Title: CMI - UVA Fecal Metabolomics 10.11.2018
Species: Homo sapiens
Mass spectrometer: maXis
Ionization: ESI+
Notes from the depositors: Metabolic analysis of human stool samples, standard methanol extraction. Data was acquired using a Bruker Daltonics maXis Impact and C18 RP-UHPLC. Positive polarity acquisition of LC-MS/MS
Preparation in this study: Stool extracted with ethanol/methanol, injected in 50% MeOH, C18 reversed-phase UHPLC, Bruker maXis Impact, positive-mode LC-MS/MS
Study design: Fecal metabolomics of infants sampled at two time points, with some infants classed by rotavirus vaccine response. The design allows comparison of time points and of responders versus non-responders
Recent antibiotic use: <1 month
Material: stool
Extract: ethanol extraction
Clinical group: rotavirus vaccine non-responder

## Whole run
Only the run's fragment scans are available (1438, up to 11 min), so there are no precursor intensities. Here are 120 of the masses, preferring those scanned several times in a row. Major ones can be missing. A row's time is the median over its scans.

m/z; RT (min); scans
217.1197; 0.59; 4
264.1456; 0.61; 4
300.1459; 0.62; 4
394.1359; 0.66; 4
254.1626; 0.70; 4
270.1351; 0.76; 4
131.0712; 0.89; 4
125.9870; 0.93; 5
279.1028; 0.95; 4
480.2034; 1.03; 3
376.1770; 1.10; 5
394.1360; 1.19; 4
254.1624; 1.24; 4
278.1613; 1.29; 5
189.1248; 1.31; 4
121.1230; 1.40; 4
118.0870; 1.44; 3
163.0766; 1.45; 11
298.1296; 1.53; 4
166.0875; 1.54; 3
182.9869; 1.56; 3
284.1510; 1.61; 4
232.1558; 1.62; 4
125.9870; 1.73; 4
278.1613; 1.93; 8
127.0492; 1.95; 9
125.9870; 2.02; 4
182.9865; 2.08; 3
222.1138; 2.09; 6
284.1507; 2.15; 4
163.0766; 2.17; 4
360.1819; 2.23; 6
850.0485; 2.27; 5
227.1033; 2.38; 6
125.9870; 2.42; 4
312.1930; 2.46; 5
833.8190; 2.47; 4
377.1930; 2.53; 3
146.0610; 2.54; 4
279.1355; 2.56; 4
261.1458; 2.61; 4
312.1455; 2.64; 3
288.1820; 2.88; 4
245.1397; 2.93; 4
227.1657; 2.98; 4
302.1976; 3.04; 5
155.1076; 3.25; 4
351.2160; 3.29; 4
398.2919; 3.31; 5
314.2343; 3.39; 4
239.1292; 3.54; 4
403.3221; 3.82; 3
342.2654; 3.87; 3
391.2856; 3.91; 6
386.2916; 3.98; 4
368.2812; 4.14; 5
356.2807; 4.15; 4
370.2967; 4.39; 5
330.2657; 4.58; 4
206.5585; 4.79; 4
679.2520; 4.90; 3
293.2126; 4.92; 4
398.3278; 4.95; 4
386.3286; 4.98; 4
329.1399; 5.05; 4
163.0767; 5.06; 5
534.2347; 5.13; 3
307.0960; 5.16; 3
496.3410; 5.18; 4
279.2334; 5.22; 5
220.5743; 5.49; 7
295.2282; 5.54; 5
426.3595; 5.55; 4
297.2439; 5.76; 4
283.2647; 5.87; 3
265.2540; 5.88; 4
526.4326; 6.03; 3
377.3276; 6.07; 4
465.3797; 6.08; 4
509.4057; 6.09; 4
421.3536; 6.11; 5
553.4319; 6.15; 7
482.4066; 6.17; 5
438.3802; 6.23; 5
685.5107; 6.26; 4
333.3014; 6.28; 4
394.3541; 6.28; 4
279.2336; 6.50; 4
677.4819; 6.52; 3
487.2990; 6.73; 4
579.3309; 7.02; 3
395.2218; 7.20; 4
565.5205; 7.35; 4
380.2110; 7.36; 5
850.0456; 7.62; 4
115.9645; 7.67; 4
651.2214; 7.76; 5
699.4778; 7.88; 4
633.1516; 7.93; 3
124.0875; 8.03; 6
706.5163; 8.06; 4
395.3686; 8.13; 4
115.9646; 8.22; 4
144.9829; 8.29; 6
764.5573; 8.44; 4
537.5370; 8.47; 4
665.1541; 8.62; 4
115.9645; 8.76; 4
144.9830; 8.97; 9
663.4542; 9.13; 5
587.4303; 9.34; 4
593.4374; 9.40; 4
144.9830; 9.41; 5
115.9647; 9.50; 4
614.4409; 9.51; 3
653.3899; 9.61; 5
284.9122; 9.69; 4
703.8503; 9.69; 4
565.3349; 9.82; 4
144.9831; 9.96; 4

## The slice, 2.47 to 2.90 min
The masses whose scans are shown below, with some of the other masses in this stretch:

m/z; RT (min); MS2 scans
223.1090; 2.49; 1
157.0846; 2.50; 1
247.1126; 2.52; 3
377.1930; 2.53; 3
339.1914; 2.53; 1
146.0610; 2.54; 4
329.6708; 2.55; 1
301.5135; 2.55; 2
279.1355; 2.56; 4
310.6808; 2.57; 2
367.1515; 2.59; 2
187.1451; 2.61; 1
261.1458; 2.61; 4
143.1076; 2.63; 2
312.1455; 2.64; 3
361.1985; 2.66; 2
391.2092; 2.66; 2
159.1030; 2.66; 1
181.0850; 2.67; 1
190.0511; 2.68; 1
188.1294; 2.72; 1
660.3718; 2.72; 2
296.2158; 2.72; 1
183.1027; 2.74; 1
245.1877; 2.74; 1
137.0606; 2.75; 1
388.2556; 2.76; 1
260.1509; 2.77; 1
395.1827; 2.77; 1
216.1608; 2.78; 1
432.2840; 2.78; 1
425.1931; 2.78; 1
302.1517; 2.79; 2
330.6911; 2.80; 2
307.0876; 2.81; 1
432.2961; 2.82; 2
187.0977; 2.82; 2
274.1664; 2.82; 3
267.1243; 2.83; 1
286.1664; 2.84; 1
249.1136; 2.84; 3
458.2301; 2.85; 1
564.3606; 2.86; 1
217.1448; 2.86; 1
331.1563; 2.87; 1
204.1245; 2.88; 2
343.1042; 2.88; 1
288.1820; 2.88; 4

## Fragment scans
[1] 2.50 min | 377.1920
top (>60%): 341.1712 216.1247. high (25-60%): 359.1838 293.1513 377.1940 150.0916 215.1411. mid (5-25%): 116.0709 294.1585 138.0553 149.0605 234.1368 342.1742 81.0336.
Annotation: Likely formula C16H28N2O8 ([M+H]+, ion C16H29N2O8+). (p = 0.92).
Peaks: 81.0336 C5H5O+; 116.0709 C5H10NO2+; 138.0553 C7H8NO2+; 149.0605 C9H9O2+; 150.0916 C9H12NO+; 215.1411 C10H19N2O3+ loss of C6H10O5; 216.1247 C10H18NO4+ loss of C6H11NO4; 234.1368 C13H18N2O2+•; 293.1513 C15H21N2O4+; 341.1712 C16H25N2O6+ loss of 2 H2O; 359.1838 C16H27N2O7+ loss of H2O; 377.1940 C16H29N2O8+ precursor
Candidates for C16H28N2O8 [M+H]+, with the chance of each: CC(C)C(NCC(=O)C(O)C(O)C(O)CO)C(=O)N1CCCC1C(=O)O (in silico): 0.11; something else: 0.89

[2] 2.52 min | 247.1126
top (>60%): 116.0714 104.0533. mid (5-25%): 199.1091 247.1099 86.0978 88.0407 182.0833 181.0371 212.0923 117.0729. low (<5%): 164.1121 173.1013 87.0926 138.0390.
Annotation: [M+H]+ of C10H18N2O3S; probably Methionylproline, CSCCC(N)C(=O)N1CCCC1C(=O)O or a near isomer. (p = 0.71). Class: Carboxylic acids and derivatives.
Peaks: 86.0978 C5H12N+ loss of C5H7NO3S; 87.0926 C4H11N2+ loss of C6H8O3S; 88.0407 C3H6NO2+ loss of C7H13NOS; 104.0533 C4H10NS+ loss of C6H9NO3; 116.0714 C5H10NO2+ loss of C5H9NOS; 138.0390 C7H8NS+; 164.1121 C7H18NOS+ loss of C3HNO2; 173.1013 C9H17OS+ loss of CH2N2O2; 182.0833 C9H12NO3+; 199.1091 C9H15N2O3+ loss of CH4S; 247.1099 C10H19N2O3S+ precursor

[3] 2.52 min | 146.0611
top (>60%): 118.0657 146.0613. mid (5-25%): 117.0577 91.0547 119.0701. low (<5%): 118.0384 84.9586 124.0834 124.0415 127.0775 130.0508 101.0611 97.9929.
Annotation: Composition C9H8NO+; not identified further. This scan alone may not settle the call. (p = 0.98).
Peaks: 91.0547 C7H7+ loss of C2HNO; 117.0577 C8H7N+•; 118.0657 C8H8N+ loss of CO; 146.0613 C9H8NO+ precursor

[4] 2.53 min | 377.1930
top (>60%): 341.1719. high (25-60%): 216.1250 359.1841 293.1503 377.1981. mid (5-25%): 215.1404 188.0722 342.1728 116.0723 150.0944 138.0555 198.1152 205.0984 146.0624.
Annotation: Likely formula C16H28N2O8 ([M+H]+, ion C16H29N2O8+). (p = 0.92).
Peaks: 116.0723 C5H10NO2+; 138.0555 C7H8NO2+; 188.0722 C11H10NO2+; 205.0984 C11H13N2O2+; 215.1404 C10H19N2O3+ loss of C6H10O5; 216.1250 C10H18NO4+ loss of C6H11NO4; 293.1503 C15H21N2O4+; 341.1719 C16H25N2O6+ loss of 2 H2O; 359.1841 C16H27N2O7+ loss of H2O; 377.1981 C16H29N2O8+ precursor

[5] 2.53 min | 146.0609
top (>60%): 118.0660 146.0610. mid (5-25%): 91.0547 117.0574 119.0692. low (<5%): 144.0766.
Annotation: Composition C9H8NO+; not identified further. This scan alone may not settle the call. (p = 0.98).
Peaks: 91.0547 C7H7+ loss of C2HNO; 118.0660 C8H8N+ loss of CO; 146.0610 C9H8NO+ precursor

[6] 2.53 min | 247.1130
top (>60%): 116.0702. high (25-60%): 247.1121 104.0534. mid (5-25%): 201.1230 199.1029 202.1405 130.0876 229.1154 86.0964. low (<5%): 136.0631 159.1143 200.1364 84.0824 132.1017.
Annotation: Likely formula C10H18N2O3S ([M+H]+, ion C10H19N2O3S+). (p = 0.75).
Peaks: 84.0824 C5H10N+ loss of C5H9NO3S; 86.0964 C5H12N+ loss of C5H7NO3S; 104.0534 C4H10NS+ loss of C6H9NO3; 116.0702 C5H10NO2+ loss of C5H9NOS; 130.0876 C6H12NO2+ loss of C4H7NOS; 132.1017 C6H14NO2+ loss of C4H5NOS; 159.1143 C7H15N2O2+ loss of C3H4OS; 247.1121 C10H19N2O3S+ precursor
Candidates for C10H18N2O3S [M+H]+, with the chance of each: Methionylproline, CSCCC(N)C(=O)N1CCCC1C(=O)O: 0.38; something else: 0.62

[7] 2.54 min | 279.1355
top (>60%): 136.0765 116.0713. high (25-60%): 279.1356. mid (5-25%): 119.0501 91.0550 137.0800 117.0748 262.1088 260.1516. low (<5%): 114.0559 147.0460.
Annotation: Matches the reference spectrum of tyrosyl-proline. Formula C14H18N2O4, ion [M+H]+, structure NC(Cc1ccc(O)cc1)C(=O)N1CCCC1C(=O)O.
Peaks: 91.0550 C7H7+ benzyl/tropylium; 114.0559 C5H8NO2+ (*N1CCCC1C(=O)O); 116.0713 C5H10NO2+ (*N1CCCC1C(=O)O); 119.0501 C8H7O+ loss of C6H12N2O3; 136.0765 C8H10NO+ tyrosine immonium; 147.0460 C9H7O2+ loss of C5H12N2O2; 262.1088 C14H16NO4+ loss of NH3; 279.1356 C14H19N2O4+ precursor

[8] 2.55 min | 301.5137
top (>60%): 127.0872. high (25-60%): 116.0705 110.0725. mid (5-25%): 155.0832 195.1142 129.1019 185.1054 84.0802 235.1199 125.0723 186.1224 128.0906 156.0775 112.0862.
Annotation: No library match. No formula scored well. Fragments with one fitting formula: 84.0802 C5H10N+.

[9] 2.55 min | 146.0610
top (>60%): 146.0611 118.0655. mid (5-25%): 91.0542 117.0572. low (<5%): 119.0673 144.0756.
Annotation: Composition C9H8NO+; not identified further. (p = 1.00).
Peaks: 91.0542 C7H7+ loss of C2HNO; 118.0655 C8H8N+ loss of CO; 146.0611 C9H8NO+ precursor

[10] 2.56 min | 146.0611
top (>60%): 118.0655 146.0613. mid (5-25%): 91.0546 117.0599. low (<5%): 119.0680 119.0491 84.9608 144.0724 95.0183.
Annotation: Composition C9H8NO+; not identified further. This scan alone may not settle the call. (p = 0.97).
Peaks: 91.0546 C7H7+ loss of C2HNO; 118.0655 C8H8N+ loss of CO; 146.0613 C9H8NO+ precursor

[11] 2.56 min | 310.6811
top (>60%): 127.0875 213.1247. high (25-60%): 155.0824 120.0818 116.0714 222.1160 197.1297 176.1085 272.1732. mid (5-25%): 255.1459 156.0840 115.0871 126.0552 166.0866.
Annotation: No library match. No formula scored well.

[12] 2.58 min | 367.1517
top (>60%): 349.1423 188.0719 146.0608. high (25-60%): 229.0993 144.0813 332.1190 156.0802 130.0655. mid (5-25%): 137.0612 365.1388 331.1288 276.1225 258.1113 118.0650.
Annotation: [M+H]+ of C17H22N2O7; probably 1-beta-D-Glucopyranosyl-L-tryptophan, NC(Cc1cn(C2OC(CO)C(O)C(O)C2O)c2ccccc12)C(=O)O or a near isomer. (p = 0.74).
Peaks: 118.0650 C8H8N+; 130.0655 C9H8N+; 137.0612 C8H9O2+; 144.0813 C10H10N+; 146.0608 C9H8NO+; 188.0719 C11H10NO2+ loss of C6H13NO5; 229.0993 C13H13N2O2+ loss of C4H10O5; 258.1113 C12H18O6+•; 331.1288 C17H19N2O5+ loss of 2 H2O; 349.1423 C17H21N2O6+ loss of H2O
Candidates for C17H22N2O7 [M+H]+, with the chance of each: 1-beta-D-Glucopyranosyl-L-tryptophan, NC(Cc1cn(C2OC(CO)C(O)C(O)C2O)c2ccccc12)C(=O)O: 0.11; Tryptophan 2-C-mannoside, NC(Cc1c(C2OC(CO)C(O)C(O)C2O)[nH]c2ccccc12)C(=O)O: 0.11; something else: 0.78

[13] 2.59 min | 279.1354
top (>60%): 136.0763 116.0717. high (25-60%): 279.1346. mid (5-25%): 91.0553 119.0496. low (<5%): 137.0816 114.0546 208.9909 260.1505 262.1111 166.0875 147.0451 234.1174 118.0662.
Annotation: Level 3: C14H18N2O4 | [M+H]+ | tyrosyl-proline or isomer | NC(Cc1ccc(O)cc1)C(=O)N1CCCC1C(=O)O.
Peaks: 91.0553 C7H7+ loss of C7H12N2O4; 114.0546 C5H8NO2+ loss of C9H11NO2; 116.0717 C5H10NO2+ loss of C9H9NO2; 119.0496 C8H7O+ loss of C6H12N2O3; 136.0763 C8H10NO+ loss of C6H9NO3; 147.0451 C9H7O2+ loss of C5H12N2O2

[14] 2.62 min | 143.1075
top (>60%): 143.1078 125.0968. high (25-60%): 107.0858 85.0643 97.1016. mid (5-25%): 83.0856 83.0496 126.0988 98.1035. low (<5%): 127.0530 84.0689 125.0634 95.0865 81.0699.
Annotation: Likely formula C8H14O2 ([M+H]+, ion C8H15O2+). (p = 0.78).
Peaks: 83.0496 C5H7O+ loss of C3H8O; 83.0856 C6H11+ loss of C2H4O2; 85.0643 C5H9O+ loss of C3H6O; 97.1016 C7H13+ loss of CH2O2; 107.0858 C8H11+ loss of 2 H2O; 125.0968 C8H13O+ loss of H2O; 143.1078 C8H15O2+ precursor

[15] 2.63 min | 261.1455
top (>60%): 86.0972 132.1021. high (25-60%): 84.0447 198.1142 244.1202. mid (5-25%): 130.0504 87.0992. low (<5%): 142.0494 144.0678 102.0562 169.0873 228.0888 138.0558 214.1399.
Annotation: gamma-Glutamylleucine, C11H20N2O5, [M+H]+, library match (level 2). SMILES CC(C)CC(N=C(O)CCC(N)C(=O)O)C(=O)O Stereochemistry is not determined.
Peaks: 84.0447 C4H6NO+ loss of C7H15NO4; 86.0972 C5H12N+ loss of C6H9NO5; 102.0562 C4H8NO2+ loss of C7H13NO3; 130.0504 C5H8NO3+ loss of C6H13NO2; 132.1021 C6H14NO2+ loss of C5H7NO3; 169.0873 C9H13O3+ loss of C2H8N2O2; 198.1142 C10H16NO3+ loss of CH5NO2; 244.1202 C11H18NO5+ loss of NH3

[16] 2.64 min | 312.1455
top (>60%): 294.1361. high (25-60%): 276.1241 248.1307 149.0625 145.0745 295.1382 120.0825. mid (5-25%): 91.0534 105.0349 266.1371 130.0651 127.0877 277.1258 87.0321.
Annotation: Likely formula C15H21NO6 ([M+H]+, ion C15H22NO6+). (p = 0.96).
Peaks: 105.0349 C7H5O+; 120.0825 C8H10N+ loss of C7H12O6; 130.0651 C9H8N+ loss of C6H14O6; 248.1307 C14H18NO3+ loss of CH2O2 + H2O; 276.1241 C15H18NO4+ loss of 2 H2O; 294.1361 C15H20NO5+ loss of H2O
Candidates for C15H21NO6 [M+H]+, with the chance of each: CC1OC(O)(CNC(Cc2ccccc2)C(=O)O)C(O)C1O (in silico): 0.13; something else: 0.87

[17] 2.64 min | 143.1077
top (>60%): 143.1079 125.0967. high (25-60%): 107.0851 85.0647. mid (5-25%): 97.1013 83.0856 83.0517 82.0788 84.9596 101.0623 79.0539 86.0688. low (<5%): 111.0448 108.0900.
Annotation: Likely formula C8H14O2 ([M+H]+, ion C8H15O2+). (p = 0.77).
Peaks: 79.0539 C6H7+; 83.0856 C6H11+ loss of C2H4O2; 85.0647 C5H9O+ loss of C3H6O; 97.1013 C7H13+ loss of CH2O2; 107.0851 C8H11+ loss of 2 H2O; 125.0967 C8H13O+ loss of H2O; 143.1079 C8H15O2+ precursor

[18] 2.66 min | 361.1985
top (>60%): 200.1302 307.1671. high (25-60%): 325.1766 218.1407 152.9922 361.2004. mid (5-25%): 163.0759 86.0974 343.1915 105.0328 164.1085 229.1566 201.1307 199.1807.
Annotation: Likely formula C16H28N2O7 ([M+H]+, ion C16H29N2O7+). (p = 0.73).
Peaks: 86.0974 C5H12N+; 163.0759 C10H11O2+; 164.1085 C10H14NO+ loss of C6H15NO6; 199.1807 C11H23N2O+ loss of C5H6O6; 200.1302 C10H18NO3+ loss of C6H11NO4; 218.1407 C10H20NO4+ loss of C6H9NO3; 229.1566 C11H21N2O3+ loss of C5H8O4; 307.1671 C16H23N2O4+ loss of 3 H2O; 325.1766 C16H25N2O5+ loss of 2 H2O; 361.2004 C16H29N2O7+ precursor

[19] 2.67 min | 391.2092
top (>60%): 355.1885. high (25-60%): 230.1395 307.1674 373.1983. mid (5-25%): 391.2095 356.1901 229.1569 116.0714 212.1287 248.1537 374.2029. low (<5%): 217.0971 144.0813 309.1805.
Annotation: Likely formula C17H30N2O8 ([M+H]+, ion C17H31N2O8+). (p = 0.91). Class: Carboxylic acids and derivatives.
Peaks: 116.0714 C5H10NO2+; 144.0813 C10H10N+; 212.1287 C11H18NO3+ loss of C6H13NO5; 229.1569 C11H21N2O3+ loss of C6H10O5; 230.1395 C11H20NO4+ loss of C6H11NO4; 307.1674 C16H23N2O4+; 355.1885 C17H27N2O6+ loss of 2 H2O; 373.1983 C17H29N2O7+ loss of H2O; 391.2095 C17H31N2O8+ precursor
Candidates for C17H30N2O8 [M+H]+, with the chance of each: CC(C)CC(NCC(=O)C(O)C(O)C(O)CO)C(=O)N1CCCC1C(=O)O (in silico): 0.17; CCC(C)C(NCC(=O)C(O)C(O)C(O)CO)C(=O)N1CCCC1C(=O)O (in silico): 0.03; something else: 0.80

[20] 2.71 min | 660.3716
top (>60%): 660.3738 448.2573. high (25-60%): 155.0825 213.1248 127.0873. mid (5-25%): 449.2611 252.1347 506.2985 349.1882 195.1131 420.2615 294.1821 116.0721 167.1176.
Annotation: Likely formula C32H49N7O8 ([M+H]+, ion C32H50N7O8+). (p = 0.95).
Peaks: 116.0721 C5H10NO2+; 127.0873 C6H11N2O+; 155.0825 C7H11N2O2+; 167.1176 C7H13N5+•; 195.1131 C10H15N2O2+; 213.1248 C10H17N2O3+; 252.1347 C12H18N3O3+; 294.1821 C15H24N3O3+; 448.2573 C22H34N5O5+; 660.3738 C32H50N7O8+ precursor
Candidates for C32H49N7O8 [M+H]+, with the chance of each: CC(C)C(NC(=O)C1CCCN1C(=O)C1CCCN1C(=O)C1CCCN1C(=O)CN)C(=O)N1CCCC1C(=O)N1CCCC1C(=O)O (in silico): 0.15; something else: 0.85

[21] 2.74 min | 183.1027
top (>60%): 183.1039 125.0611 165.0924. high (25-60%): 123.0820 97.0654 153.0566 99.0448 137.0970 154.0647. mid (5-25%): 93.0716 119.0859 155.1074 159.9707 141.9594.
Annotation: Likely formula C10H14O3 ([M+H]+, ion C10H15O3+). (p = 0.91).
Peaks: 97.0654 C6H9O+ loss of C4H6O2; 99.0448 C5H7O2+ loss of C5H8O; 119.0859 C9H11+ loss of CH2O2 + H2O; 123.0820 C8H11O+ loss of C2H4O2; 125.0611 C7H9O2+ loss of C3H6O; 137.0970 C9H13O+ loss of CH2O2; 155.1074 C9H15O2+ loss of CO; 165.0924 C10H13O2+ loss of H2O; 183.1039 C10H15O3+ precursor

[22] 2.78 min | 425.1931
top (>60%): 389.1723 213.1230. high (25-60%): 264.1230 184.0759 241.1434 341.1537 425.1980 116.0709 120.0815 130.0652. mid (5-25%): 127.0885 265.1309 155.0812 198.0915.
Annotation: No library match. No formula scored well. Losses from the precursor: 2 H2O to 389.1723. Fragments with one fitting formula: 130.0652 C9H8N+, 120.0815 C8H10N+, 116.0709 C5H10NO2+. Often a marker: 130.0652 (indole methylene), 120.0815 (phenylalanine immonium); isomers are possible.

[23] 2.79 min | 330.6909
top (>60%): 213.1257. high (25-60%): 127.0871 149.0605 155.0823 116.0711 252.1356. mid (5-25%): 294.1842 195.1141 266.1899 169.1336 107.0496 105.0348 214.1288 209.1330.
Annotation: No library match. No formula scored well. Fragments with one fitting formula: 116.0711 C5H10NO2+.

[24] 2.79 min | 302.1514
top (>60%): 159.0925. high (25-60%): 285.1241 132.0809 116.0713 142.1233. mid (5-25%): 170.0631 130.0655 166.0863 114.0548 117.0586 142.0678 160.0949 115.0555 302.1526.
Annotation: [M+H]+ of C16H19N3O3; probably trp-pro, NC(Cc1c[nH]c2ccccc12)C(=O)N1CCCC1C(=O)O or a near isomer. (p = 0.86). Class: Carboxylic acids and derivatives.
Peaks: 114.0548 C5H8NO2+ loss of C11H12N2O; 115.0555 C9H7+ loss of C7H13N3O3; 116.0713 C5H10NO2+ loss of C11H10N2O; 117.0586 C8H7N+•; 130.0655 C9H8N+ loss of C7H12N2O3; 132.0809 C9H10N+ loss of C7H10N2O3; 142.1233 C8H16NO+ loss of C8H4N2O2; 159.0925 C10H11N2+ loss of C6H9NO3; 166.0863 C9H12NO2+ loss of C7H8N2O; 285.1241 C16H17N2O3+ loss of NH3; 302.1526 C16H20N3O3+ precursor

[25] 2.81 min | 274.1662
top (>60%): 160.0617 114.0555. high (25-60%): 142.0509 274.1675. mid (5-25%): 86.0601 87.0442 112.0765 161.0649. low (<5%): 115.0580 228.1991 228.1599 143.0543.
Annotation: Likely formula C13H23NO5 ([M+H]+, ion C13H24NO5+). (p = 0.99).
Peaks: 86.0601 C4H8NO+ loss of C9H16O4; 87.0442 C4H7O2+ loss of C9H17NO3; 112.0765 C6H10NO+ loss of C7H14O4; 114.0555 C5H8NO2+ loss of C8H16O3; 142.0509 C6H8NO3+ loss of C7H16O2; 160.0617 C6H10NO4+ loss of C7H14O; 228.1599 C12H22NO3+ loss of CH2O2; 274.1675 C13H24NO5+ precursor
Candidates for C13H23NO5 [M+H]+, with the chance of each: CCCCCC(=O)CC(NCCCC(=O)O)C(=O)O (in silico): 0.21; something else: 0.79

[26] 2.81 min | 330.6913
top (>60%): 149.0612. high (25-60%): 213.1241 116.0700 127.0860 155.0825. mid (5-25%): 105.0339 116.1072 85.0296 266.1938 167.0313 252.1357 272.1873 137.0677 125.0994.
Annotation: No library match. No formula scored well. Fragments with one fitting formula: 85.0296 C4H5O2+.

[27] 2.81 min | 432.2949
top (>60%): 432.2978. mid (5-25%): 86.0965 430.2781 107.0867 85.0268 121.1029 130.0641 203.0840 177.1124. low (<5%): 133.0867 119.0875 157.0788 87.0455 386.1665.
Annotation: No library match. No formula scored well. Fragments with one fitting formula: 121.1029 C9H13+, 107.0867 C8H11+, 87.0455 C4H7O2+, 86.0965 C5H12N+. Often a marker: 86.0965 (leucine or isoleucine immonium); isomers are possible.

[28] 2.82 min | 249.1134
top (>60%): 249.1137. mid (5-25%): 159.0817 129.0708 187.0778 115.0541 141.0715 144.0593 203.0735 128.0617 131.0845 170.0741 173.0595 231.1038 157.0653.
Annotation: Composition C14H17O4+; not identified further. (p = 1.00).
Peaks: 115.0541 C9H7+ loss of C5H10O4; 128.0617 C10H8+•; 129.0708 C10H9+ loss of C4H8O4; 141.0715 C11H9+ loss of C3H8O4; 157.0653 C11H9O+ loss of C3H8O3; 159.0817 C11H11O+ loss of C3H6O3; 170.0741 C12H10O+•; 173.0595 C11H9O2+ loss of C3H8O2; 231.1038 C14H15O3+ loss of H2O; 249.1137 C14H17O4+ precursor

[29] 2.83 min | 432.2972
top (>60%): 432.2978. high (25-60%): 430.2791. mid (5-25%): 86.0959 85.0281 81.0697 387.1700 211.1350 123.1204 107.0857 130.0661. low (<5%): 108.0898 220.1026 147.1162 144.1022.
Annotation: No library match. No formula scored well. Fragments with one fitting formula: 130.0661 C9H8N+, 107.0857 C8H11+, 86.0959 C5H12N+, 81.0697 C6H9+. Often a marker: 86.0959 (leucine or isoleucine immonium); isomers are possible.

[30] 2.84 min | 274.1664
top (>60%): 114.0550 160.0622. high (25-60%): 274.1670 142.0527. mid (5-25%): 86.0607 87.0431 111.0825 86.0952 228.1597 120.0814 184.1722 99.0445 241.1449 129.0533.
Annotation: Likely formula C13H23NO5 ([M+H]+, ion C13H24NO5+). This scan alone may not settle the call. (p = 0.74).
Peaks: 86.0607 C4H8NO+ loss of C9H16O4; 99.0445 C5H7O2+ loss of C8H17NO3; 114.0550 C5H8NO2+ loss of C8H16O3; 120.0814 C8H10N+; 160.0622 C6H10NO4+ loss of C7H14O; 228.1597 C12H22NO3+ loss of CH2O2; 274.1670 C13H24NO5+ precursor

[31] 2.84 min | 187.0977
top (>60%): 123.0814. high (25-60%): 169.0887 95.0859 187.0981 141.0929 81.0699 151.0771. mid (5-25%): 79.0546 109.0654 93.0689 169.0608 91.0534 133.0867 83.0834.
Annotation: Likely formula C9H14O4 ([M+H]+, ion C9H15O4+). (p = 0.82).
Peaks: 79.0546 C6H7+ loss of C3H8O4; 81.0699 C6H9+ loss of C3H6O4; 95.0859 C7H11+ loss of C2H4O4; 109.0654 C7H9O+ loss of C2H6O3; 123.0814 C8H11O+ loss of CH2O2 + H2O; 133.0867 C6H13O3+ loss of C3H2O; 141.0929 C8H13O2+ loss of CH2O2; 151.0771 C9H11O2+ loss of 2 H2O; 187.0981 C9H15O4+ precursor

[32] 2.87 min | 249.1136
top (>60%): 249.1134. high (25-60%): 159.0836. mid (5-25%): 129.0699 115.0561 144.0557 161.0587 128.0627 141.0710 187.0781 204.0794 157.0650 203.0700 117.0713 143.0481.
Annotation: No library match. No formula scored well. Losses from the precursor: C5H8O4 to 117.0713. Fragments with one fitting formula: 141.0710 C11H9+, 129.0699 C10H9+, 117.0713 C9H9+.

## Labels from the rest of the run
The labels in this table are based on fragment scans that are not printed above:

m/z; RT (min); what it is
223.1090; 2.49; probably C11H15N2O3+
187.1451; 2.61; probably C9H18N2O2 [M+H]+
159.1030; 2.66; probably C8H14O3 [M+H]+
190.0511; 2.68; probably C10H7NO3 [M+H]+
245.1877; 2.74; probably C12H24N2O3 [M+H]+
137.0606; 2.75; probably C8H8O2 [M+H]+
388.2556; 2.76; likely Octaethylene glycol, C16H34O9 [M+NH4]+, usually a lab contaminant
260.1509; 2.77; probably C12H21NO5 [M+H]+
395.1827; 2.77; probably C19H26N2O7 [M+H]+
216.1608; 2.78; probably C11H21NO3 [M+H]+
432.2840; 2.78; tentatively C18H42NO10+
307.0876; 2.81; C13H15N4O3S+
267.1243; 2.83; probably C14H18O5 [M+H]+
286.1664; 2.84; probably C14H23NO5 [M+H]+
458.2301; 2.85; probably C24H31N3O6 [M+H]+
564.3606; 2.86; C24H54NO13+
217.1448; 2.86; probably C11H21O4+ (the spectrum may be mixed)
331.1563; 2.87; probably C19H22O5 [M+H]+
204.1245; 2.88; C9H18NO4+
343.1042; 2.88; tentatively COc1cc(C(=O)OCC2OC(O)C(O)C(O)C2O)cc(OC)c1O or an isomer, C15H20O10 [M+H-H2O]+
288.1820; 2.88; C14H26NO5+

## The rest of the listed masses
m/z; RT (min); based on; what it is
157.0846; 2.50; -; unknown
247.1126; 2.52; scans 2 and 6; likely Methionylproline or an isomer, C10H18N2O3S [M+H]+
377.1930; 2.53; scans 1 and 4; probably C16H28N2O8 [M+H]+
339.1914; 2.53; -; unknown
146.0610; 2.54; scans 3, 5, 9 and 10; probably C9H8NO+
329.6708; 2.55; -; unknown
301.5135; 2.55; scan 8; unknown
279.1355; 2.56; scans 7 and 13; putatively tyrosyl-proline, C14H18N2O4 [M+H]+
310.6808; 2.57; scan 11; unknown
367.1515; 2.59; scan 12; likely 1-beta-D-Glucopyranosyl-L-tryptophan or an isomer, C17H22N2O7 [M+H]+
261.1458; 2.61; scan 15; putatively gamma-Glutamylleucine or an isomer, C11H20N2O5 [M+H]+
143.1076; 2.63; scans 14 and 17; probably C8H14O2 [M+H]+
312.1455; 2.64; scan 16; probably C15H21NO6 [M+H]+
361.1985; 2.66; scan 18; probably C16H28N2O7 [M+H]+
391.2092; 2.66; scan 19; probably C17H30N2O8 [M+H]+
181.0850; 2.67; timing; probably [M+Na]+ of the molecule that gives 159.1030 (C8H14O3)
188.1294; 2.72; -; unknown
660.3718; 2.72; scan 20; probably C32H49N7O8 [M+H]+
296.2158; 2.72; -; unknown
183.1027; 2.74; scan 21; probably C10H14O3 [M+H]+
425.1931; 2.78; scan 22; unknown
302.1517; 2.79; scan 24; likely trp-pro or an isomer, C16H19N3O3 [M+H]+
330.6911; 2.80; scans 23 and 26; unknown
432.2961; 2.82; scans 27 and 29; unknown
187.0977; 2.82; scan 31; probably C9H14O4 [M+H]+
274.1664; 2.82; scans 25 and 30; probably C13H23NO5 [M+H]+
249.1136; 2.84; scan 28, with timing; probably [M+H-H2O]+ of the molecule that gives 267.1243 (C14H18O5)

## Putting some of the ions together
- At 2.66 min, 2 masses probably come from one molecule, C8H14O3: 159.1030 [M+H]+ and 181.0850 [M+Na]+.
- At 2.83 min, 2 masses probably come from one molecule, C14H18O5: 267.1243 [M+H]+ and 249.1136 [M+H-H2O]+.